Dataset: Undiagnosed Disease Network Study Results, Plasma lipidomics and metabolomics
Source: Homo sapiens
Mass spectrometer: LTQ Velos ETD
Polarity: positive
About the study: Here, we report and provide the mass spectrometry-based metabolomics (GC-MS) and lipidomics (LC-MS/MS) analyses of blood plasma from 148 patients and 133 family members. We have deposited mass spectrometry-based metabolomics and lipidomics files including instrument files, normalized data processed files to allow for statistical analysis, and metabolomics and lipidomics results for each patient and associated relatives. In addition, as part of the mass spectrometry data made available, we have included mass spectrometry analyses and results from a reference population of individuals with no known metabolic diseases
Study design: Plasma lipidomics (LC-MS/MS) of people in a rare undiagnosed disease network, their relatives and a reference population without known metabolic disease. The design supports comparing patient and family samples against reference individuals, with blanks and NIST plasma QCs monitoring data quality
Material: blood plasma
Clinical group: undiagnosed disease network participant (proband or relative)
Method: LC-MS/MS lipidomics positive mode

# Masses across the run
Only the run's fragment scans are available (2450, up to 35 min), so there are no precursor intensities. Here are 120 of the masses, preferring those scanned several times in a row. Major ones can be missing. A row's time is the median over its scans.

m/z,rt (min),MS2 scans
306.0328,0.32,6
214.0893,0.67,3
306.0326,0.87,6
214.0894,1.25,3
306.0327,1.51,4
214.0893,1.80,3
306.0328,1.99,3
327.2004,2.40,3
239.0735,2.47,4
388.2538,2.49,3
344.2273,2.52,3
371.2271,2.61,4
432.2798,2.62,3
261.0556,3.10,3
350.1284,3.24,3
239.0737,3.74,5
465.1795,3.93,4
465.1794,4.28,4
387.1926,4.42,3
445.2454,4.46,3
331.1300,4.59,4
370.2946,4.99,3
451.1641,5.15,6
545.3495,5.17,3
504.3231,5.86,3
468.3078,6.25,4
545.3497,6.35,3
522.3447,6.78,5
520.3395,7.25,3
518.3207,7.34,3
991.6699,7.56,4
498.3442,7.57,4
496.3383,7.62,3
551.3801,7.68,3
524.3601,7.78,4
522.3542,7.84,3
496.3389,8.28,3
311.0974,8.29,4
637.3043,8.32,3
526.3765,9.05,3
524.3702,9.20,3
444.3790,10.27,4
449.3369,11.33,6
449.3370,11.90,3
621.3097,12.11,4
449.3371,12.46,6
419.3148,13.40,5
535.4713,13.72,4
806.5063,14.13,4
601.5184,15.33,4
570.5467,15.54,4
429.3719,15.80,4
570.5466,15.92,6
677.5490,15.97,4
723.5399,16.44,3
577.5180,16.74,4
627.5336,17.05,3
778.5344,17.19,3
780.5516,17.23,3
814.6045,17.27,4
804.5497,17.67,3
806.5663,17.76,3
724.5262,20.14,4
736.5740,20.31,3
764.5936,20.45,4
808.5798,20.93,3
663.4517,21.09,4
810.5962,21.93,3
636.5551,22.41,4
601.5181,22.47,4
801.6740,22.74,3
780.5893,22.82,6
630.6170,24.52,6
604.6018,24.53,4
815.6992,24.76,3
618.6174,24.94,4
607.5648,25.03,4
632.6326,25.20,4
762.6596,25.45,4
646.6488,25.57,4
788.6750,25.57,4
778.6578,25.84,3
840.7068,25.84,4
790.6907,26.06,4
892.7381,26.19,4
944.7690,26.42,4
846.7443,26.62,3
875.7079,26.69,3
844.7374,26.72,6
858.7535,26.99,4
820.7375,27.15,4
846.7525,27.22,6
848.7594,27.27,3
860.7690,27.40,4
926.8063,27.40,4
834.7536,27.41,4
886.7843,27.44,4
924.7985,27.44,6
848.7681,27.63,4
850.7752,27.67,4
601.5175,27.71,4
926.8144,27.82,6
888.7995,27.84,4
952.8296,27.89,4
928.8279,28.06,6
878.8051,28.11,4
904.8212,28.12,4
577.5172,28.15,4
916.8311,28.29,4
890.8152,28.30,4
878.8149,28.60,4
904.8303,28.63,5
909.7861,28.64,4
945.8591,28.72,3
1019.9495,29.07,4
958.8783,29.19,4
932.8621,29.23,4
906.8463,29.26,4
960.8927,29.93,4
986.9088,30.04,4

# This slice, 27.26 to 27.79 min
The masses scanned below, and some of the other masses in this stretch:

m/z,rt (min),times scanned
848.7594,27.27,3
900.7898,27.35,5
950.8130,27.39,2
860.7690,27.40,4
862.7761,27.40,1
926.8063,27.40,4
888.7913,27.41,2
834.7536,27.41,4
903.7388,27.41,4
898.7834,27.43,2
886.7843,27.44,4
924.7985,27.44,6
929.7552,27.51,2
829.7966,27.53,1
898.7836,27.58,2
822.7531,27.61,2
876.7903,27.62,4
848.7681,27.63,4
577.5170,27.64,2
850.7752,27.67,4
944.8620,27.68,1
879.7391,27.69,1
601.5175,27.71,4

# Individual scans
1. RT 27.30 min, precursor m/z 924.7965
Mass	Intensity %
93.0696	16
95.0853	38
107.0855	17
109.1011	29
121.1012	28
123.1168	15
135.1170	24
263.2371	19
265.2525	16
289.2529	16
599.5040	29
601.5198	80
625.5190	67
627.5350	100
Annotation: [M+NH4]+ of TG 56:6, C59H102O6 (rule-based lipid annotation).
Peak formulas, by exact mass: 627.5350 C41H71O4+; 625.5190 C41H69O4+; 601.5198 C39H69O4+; 599.5040 C39H67O4+; 289.2529 C20H33O+; 265.2525 C18H33O+; 263.2371 C18H31O+; 135.1170 C10H15+; 123.1168 C9H15+; 121.1012 C9H13+; 109.1011 C8H13+; 107.0855 C8H11+; 95.0853 C7H11+; 93.0696 C7H9+

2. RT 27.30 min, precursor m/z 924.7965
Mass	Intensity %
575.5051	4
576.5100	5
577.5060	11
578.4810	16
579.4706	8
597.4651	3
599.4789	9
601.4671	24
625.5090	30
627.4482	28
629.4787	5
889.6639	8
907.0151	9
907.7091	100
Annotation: Ion formula probably C59H106NO6+. A better scan would help confirm this.

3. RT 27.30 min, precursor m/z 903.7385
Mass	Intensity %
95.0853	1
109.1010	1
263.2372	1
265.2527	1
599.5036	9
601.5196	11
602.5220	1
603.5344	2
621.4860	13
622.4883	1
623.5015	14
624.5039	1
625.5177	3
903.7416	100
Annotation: Likely formula C57H100O6 ([M+Na]+, ion C57H100NaO6+). Confidence 0.99. Class: Glycerolipids.
Peak formulas, by exact mass: 903.7416 precursor; 601.5196 C39H69O4+; 599.5036 C39H67O4+; 265.2527 C18H33O+; 263.2372 C18H31O+; 109.1010 C8H13+; 95.0853 C7H11+

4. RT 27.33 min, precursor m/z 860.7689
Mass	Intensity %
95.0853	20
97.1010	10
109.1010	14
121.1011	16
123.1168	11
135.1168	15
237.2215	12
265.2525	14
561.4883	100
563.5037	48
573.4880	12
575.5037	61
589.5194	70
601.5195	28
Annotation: Lipid: TG 51:3 (C54H98O6, [M+NH4]+).
Peak formulas, by exact mass: 601.5195 C39H69O4+; 589.5194 C38H69O4+; 575.5037 C37H67O4+; 573.4880 C37H65O4+; 563.5037 C36H67O4+; 561.4883 C36H65O4+; 265.2525 C18H33O+; 237.2215 C16H29O+; 135.1168 C10H15+; 123.1168 C9H15+; 121.1011 C9H13+; 109.1010 C8H13+; 97.1010 C7H13+; 95.0853 C7H11+

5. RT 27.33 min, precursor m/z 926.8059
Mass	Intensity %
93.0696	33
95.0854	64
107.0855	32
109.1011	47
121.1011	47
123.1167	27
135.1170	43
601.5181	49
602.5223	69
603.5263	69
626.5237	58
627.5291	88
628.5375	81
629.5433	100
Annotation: Ion formula probably C59H106NO6+. What was isolated is the M+2 isotope of that ion.

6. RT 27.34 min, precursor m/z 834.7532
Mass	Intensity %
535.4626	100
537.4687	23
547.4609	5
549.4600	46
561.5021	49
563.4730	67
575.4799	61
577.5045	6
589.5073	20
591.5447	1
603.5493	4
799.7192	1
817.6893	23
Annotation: Composition C52H100NO6+; not identified further. A better scan would help confirm this. Some main peaks are unassigned, so the spectrum may be mixed.

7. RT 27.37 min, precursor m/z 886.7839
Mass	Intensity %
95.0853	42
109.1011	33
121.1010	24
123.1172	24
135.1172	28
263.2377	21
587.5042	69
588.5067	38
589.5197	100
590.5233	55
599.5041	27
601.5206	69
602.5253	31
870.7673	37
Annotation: Level 3: TG 53:4 | C56H100O6 | [M+NH4]+. Only the total of carbons and double bonds is known.
Peak formulas, by exact mass: 870.7673 C56H102O6+•; 601.5206 C39H69O4+; 599.5041 C39H67O4+; 589.5197 C38H69O4+; 587.5042 C38H67O4+; 263.2377 C18H31O+; 135.1172 C10H15+; 123.1172 C9H15+; 121.1010 C9H13+; 109.1011 C8H13+; 95.0853 C7H11+

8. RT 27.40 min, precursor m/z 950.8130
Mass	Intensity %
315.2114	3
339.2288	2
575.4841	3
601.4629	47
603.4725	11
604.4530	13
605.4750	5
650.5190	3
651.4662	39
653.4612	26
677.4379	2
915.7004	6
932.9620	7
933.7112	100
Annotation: Ion formula probably C61H108NO6+. Some main peaks are unassigned, so the spectrum may be mixed.

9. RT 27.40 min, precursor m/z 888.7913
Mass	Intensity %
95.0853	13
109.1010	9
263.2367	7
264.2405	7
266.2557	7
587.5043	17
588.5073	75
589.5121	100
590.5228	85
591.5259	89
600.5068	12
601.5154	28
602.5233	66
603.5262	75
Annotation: Composition C56H104NO6+; not identified further. What was isolated is the M+2 isotope of that ion.

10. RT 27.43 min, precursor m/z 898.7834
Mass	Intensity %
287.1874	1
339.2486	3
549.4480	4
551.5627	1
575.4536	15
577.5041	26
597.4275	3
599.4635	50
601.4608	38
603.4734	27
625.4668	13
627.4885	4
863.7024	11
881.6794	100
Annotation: Comes out with scan 3, and the two masses fit one molecule, C57H100O6, as [M+Na]+ there and [M+NH4]+ here. The ion is then C57H104NO6+.

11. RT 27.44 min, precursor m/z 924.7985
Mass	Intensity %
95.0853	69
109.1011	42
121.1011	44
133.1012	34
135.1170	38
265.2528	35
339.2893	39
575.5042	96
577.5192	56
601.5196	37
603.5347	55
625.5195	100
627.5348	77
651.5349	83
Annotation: [M+NH4]+ of TG 56:6, C59H102O6 (rule-based lipid annotation).
Peak formulas, by exact mass: 651.5349 C43H71O4+; 627.5348 C41H71O4+; 625.5195 C41H69O4+; 603.5347 C39H71O4+; 601.5196 C39H69O4+; 577.5192 C37H69O4+; 575.5042 C37H67O4+; 339.2893 C21H39O3+; 265.2528 C18H33O+; 135.1170 C10H15+; 133.1012 C10H13+; 121.1011 C9H13+; 109.1011 C8H13+; 95.0853 C7H11+

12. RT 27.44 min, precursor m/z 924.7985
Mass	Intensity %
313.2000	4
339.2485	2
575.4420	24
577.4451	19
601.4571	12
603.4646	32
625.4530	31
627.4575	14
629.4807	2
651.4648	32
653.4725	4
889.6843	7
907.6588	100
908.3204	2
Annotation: Composition C59H106NO6+; not identified further. A better scan would help confirm this. Some main peaks are unassigned, so the spectrum may be mixed.

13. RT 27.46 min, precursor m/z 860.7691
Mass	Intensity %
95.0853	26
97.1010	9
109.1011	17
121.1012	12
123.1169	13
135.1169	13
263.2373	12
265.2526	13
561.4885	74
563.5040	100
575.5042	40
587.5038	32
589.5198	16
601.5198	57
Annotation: Level 3: TG 51:3 | C54H98O6 | [M+NH4]+. Only the total of carbons and double bonds is known.
Peak formulas, by exact mass: 601.5198 C39H69O4+; 589.5198 C38H69O4+; 587.5038 C38H67O4+; 575.5042 C37H67O4+; 563.5040 C36H67O4+; 561.4885 C36H65O4+; 265.2526 C18H33O+; 263.2373 C18H31O+; 135.1169 C10H15+; 123.1169 C9H15+; 121.1012 C9H13+; 109.1011 C8H13+; 97.1010 C7H13+; 95.0853 C7H11+

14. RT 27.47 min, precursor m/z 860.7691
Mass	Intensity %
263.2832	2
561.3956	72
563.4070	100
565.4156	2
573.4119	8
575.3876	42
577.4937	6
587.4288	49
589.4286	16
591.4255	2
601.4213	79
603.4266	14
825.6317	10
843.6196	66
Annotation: Ion formula probably C54H102NO6+. A better scan would help confirm this. Some main peaks are unassigned, so the spectrum may be mixed.

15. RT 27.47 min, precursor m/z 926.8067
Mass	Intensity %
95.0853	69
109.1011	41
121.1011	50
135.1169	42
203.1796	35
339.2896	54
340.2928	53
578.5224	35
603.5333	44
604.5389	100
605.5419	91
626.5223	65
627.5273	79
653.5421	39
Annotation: Composition C59H106NO6+; not identified further. Confidence 0.94. Class: Glycerolipids. What was isolated is the M+2 isotope of that ion.

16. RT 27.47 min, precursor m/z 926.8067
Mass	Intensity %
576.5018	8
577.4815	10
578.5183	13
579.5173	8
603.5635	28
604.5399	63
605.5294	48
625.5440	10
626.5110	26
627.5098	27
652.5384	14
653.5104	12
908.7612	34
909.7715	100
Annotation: Composition C59H106NO6+; not identified further. What was isolated is the M+2 isotope of that ion.

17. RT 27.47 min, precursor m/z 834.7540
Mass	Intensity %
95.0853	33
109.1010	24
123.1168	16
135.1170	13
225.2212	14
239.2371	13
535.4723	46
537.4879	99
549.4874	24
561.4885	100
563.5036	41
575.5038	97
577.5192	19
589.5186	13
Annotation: triacylglycerol; TG 49:2; C52H96O6; [M+NH4]+.
Peak formulas, by exact mass: 589.5186 C38H69O4+; 577.5192 C37H69O4+; 575.5038 C37H67O4+; 563.5036 C36H67O4+; 561.4885 C36H65O4+; 549.4874 C35H65O4+; 537.4879 C34H65O4+; 535.4723 C34H63O4+; 239.2371 C16H31O+; 225.2212 C15H29O+; 135.1170 C10H15+; 123.1168 C9H15+; 109.1010 C8H13+; 95.0853 C7H11+

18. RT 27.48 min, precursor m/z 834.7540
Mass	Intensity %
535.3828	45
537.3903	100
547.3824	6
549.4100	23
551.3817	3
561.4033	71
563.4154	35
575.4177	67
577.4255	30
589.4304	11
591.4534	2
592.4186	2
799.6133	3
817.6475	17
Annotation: Composition C52H100NO6+; not identified further. A better scan would help confirm this. Some main peaks are unassigned, so the spectrum may be mixed.

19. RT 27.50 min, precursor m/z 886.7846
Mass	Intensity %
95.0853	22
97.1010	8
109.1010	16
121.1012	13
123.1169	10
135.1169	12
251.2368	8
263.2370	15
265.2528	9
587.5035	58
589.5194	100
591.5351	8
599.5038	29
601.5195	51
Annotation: Level 3: TG 53:4 | C56H100O6 | [M+NH4]+.
Peak formulas, by exact mass: 601.5195 C39H69O4+; 599.5038 C39H67O4+; 591.5351 C38H71O4+; 589.5194 C38H69O4+; 587.5035 C38H67O4+; 265.2528 C18H33O+; 263.2370 C18H31O+; 251.2368 C17H31O+; 135.1169 C10H15+; 123.1169 C9H15+; 121.1012 C9H13+; 109.1010 C8H13+; 97.1010 C7H13+; 95.0853 C7H11+

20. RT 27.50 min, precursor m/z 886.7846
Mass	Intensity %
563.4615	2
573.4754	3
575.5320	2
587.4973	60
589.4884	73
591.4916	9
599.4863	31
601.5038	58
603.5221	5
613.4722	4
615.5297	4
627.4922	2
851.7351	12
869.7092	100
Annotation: Composition C56H104NO6+; not identified further.

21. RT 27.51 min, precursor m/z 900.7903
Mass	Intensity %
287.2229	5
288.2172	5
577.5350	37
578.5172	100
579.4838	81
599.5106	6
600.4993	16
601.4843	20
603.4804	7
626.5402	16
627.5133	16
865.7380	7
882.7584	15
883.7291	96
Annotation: Composition C57H104NO6+; not identified further. What was isolated is the M+2 isotope of that ion.

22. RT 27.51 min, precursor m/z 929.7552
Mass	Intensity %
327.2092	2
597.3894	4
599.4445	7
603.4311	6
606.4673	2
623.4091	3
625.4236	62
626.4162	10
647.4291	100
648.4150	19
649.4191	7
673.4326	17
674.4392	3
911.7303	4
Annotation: This mass peaks at the same time as that of scan 1, and the two masses fit one molecule, C59H102O6, as [M+NH4]+ there and [M+Na]+ here. That would make the ion C59H102NaO6+.
Peak formulas, by exact mass: 647.4291 C39H60NaO6+; 599.4445 C39H60NaO3+

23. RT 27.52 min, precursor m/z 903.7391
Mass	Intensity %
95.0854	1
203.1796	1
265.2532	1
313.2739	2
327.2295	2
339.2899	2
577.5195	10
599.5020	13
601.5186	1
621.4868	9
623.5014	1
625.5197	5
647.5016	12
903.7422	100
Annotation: Likely formula C57H100O6 ([M+Na]+, ion C57H100NaO6+). Confidence 0.94. Class: Glycerolipids.
Peak formulas, by exact mass: 903.7422 precursor; 647.5016 C41H68NaO4+; 625.5197 C41H69O4+; 577.5195 C37H69O4+; 339.2899 C21H39O3+; 327.2295 C20H32NaO2+; 313.2739 C19H37O3+; 265.2532 C18H33O+; 203.1796 C15H23+; 95.0854 C7H11+

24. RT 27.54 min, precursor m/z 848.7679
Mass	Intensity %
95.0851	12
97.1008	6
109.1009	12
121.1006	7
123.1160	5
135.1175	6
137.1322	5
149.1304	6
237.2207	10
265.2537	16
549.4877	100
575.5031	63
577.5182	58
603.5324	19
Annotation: [M+NH4]+ of TG 50:2, C53H98O6 (rule-based lipid annotation).
Peak formulas, by exact mass: 603.5324 C39H71O4+; 577.5182 C37H69O4+; 575.5031 C37H67O4+; 549.4877 C35H65O4+; 237.2207 C16H29O+; 137.1322 C10H17+; 135.1175 C10H15+; 123.1160 C9H15+; 121.1006 C9H13+; 109.1009 C8H13+; 97.1008 C7H13+; 95.0851 C7H11+

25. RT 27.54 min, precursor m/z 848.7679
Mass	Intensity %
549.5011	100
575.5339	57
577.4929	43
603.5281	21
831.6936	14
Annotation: Composition C53H102NO6+; not identified further. A better scan would help confirm this.

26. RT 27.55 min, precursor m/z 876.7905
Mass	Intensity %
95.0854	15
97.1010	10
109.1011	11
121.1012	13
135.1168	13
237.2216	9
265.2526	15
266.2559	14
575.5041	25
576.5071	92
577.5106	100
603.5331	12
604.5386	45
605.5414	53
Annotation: Ion formula probably C55H104NO6+. What was isolated is the M+2 isotope of that ion.

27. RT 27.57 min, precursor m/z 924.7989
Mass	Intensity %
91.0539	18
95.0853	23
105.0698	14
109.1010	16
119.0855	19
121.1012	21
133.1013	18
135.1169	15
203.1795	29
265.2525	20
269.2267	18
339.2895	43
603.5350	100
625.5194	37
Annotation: Lipid: TG 56:6 (C59H102O6, [M+NH4]+).
Peak formulas, by exact mass: 625.5194 C41H69O4+; 603.5350 C39H71O4+; 339.2895 C21H39O3+; 269.2267 C20H29+; 265.2525 C18H33O+; 203.1795 C15H23+; 135.1169 C10H15+; 133.1013 C10H13+; 121.1012 C9H13+; 119.0855 C9H11+; 109.1010 C8H13+; 105.0698 C8H9+; 95.0853 C7H11+; 91.0539 C7H7+

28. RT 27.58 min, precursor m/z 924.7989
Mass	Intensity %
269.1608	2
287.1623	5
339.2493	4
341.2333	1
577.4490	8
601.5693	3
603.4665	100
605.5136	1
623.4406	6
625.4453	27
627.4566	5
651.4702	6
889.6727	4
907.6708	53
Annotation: Composition C59H106NO6+; not identified further. A better scan would help confirm this.

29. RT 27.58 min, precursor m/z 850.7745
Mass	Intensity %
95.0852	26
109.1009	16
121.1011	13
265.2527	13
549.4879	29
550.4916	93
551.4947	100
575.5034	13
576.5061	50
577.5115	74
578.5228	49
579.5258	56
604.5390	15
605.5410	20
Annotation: Composition C53H102NO6+; not identified further. What was isolated is the M+2 isotope of that ion.

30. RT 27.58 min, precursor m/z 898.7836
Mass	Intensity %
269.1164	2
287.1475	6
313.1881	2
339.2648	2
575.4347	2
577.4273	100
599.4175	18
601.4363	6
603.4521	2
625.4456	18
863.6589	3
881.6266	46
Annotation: Ion formula probably C57H104NO6+. Some main peaks are unassigned, so the spectrum may be mixed.

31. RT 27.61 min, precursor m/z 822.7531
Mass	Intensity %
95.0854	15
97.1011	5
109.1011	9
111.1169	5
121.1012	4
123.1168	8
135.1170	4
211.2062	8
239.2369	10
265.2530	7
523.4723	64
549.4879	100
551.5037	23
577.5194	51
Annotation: Lipid: TG 48:1 (C51H96O6, [M+NH4]+).
Peak formulas, by exact mass: 577.5194 C37H69O4+; 551.5037 C35H67O4+; 549.4879 C35H65O4+; 523.4723 C33H63O4+; 265.2530 C18H33O+; 239.2369 C16H31O+; 211.2062 C14H27O+; 135.1170 C10H15+; 123.1168 C9H15+; 121.1012 C9H13+; 111.1169 C8H15+; 109.1011 C8H13+; 97.1011 C7H13+; 95.0854 C7H11+

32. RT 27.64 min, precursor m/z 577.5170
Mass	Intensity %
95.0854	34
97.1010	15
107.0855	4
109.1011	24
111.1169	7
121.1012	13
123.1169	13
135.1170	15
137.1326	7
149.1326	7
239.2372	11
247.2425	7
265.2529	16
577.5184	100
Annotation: Composition C37H69O4+; not identified further. Confidence 1.00. Class: Glycerolipids.
Peak formulas, by exact mass: 577.5184 precursor; 265.2529 C18H33O+; 247.2425 C18H31+; 239.2372 C16H31O+; 149.1326 C11H17+; 137.1326 C10H17+; 135.1170 C10H15+; 123.1169 C9H15+; 121.1012 C9H13+; 111.1169 C8H15+; 109.1011 C8H13+; 107.0855 C8H11+; 97.1010 C7H13+; 95.0854 C7H11+

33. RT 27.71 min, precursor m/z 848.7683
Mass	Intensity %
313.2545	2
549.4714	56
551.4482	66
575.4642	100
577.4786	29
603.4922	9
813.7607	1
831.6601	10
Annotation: Ion formula probably C53H102NO6+. A better scan would help confirm this. Some main peaks are unassigned, so the spectrum may be mixed.

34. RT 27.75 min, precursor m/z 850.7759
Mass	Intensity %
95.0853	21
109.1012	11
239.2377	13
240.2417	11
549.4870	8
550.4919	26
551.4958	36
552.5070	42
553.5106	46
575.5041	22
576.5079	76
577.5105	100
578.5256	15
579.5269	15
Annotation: Composition C53H102NO6+; not identified further. What was isolated is the M+2 isotope of that ion.

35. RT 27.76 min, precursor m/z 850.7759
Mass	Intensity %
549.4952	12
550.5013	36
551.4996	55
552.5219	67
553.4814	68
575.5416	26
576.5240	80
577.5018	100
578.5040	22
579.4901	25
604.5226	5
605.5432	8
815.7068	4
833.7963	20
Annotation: Ion formula probably C53H102NO6+. What was isolated is the M+2 isotope of that ion.

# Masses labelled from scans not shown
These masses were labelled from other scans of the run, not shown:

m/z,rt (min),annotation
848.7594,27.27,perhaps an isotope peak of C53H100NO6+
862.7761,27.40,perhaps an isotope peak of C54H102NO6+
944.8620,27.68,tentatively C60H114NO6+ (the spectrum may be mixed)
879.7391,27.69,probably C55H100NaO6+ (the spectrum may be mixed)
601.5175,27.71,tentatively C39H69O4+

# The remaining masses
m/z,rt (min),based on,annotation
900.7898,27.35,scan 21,perhaps an isotope peak of C57H104NO6+
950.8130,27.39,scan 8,tentatively C61H108NO6+ (the spectrum may be mixed)
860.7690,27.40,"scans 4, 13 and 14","TG 51:3, C54H98O6 [M+NH4]+"
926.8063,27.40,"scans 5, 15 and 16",perhaps an isotope peak of C59H106NO6+
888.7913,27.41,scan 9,perhaps an isotope peak of C56H104NO6+
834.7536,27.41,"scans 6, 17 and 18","TG 49:2, C52H96O6 [M+NH4]+"
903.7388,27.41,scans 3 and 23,probably C57H100O6 [M+Na]+
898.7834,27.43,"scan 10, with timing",probably [M+NH4]+ of the molecule that gives 903.7388 (C57H100O6)
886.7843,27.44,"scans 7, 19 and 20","TG 53:4, C56H100O6 [M+NH4]+"
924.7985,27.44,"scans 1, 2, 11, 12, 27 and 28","TG 56:6, C59H102O6 [M+NH4]+"
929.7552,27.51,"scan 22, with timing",probably [M+Na]+ of the molecule that gives 924.7985 (TG 56:6)
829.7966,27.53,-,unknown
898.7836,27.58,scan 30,tentatively C57H104NO6+ (the spectrum may be mixed)
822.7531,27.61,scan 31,"TG 48:1, C51H96O6 [M+NH4]+"
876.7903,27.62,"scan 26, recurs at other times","perhaps an isotope peak of C55H104NO6+ (perhaps background, or a peak's tail)"
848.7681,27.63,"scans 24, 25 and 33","TG 50:2, C53H98O6 [M+NH4]+"
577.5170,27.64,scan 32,C37H69O4+
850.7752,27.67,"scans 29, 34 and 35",perhaps an isotope peak of C53H102NO6+

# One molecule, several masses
- At 27.41 min, 2 masses probably come from one molecule, C57H100O6: 903.7388 [M+Na]+ and 898.7834 [M+NH4]+.
- At 27.44 min, 2 masses probably come from one molecule, TG 56:6 (C59H102O6): 924.7985 [M+NH4]+ and 929.7552 [M+Na]+.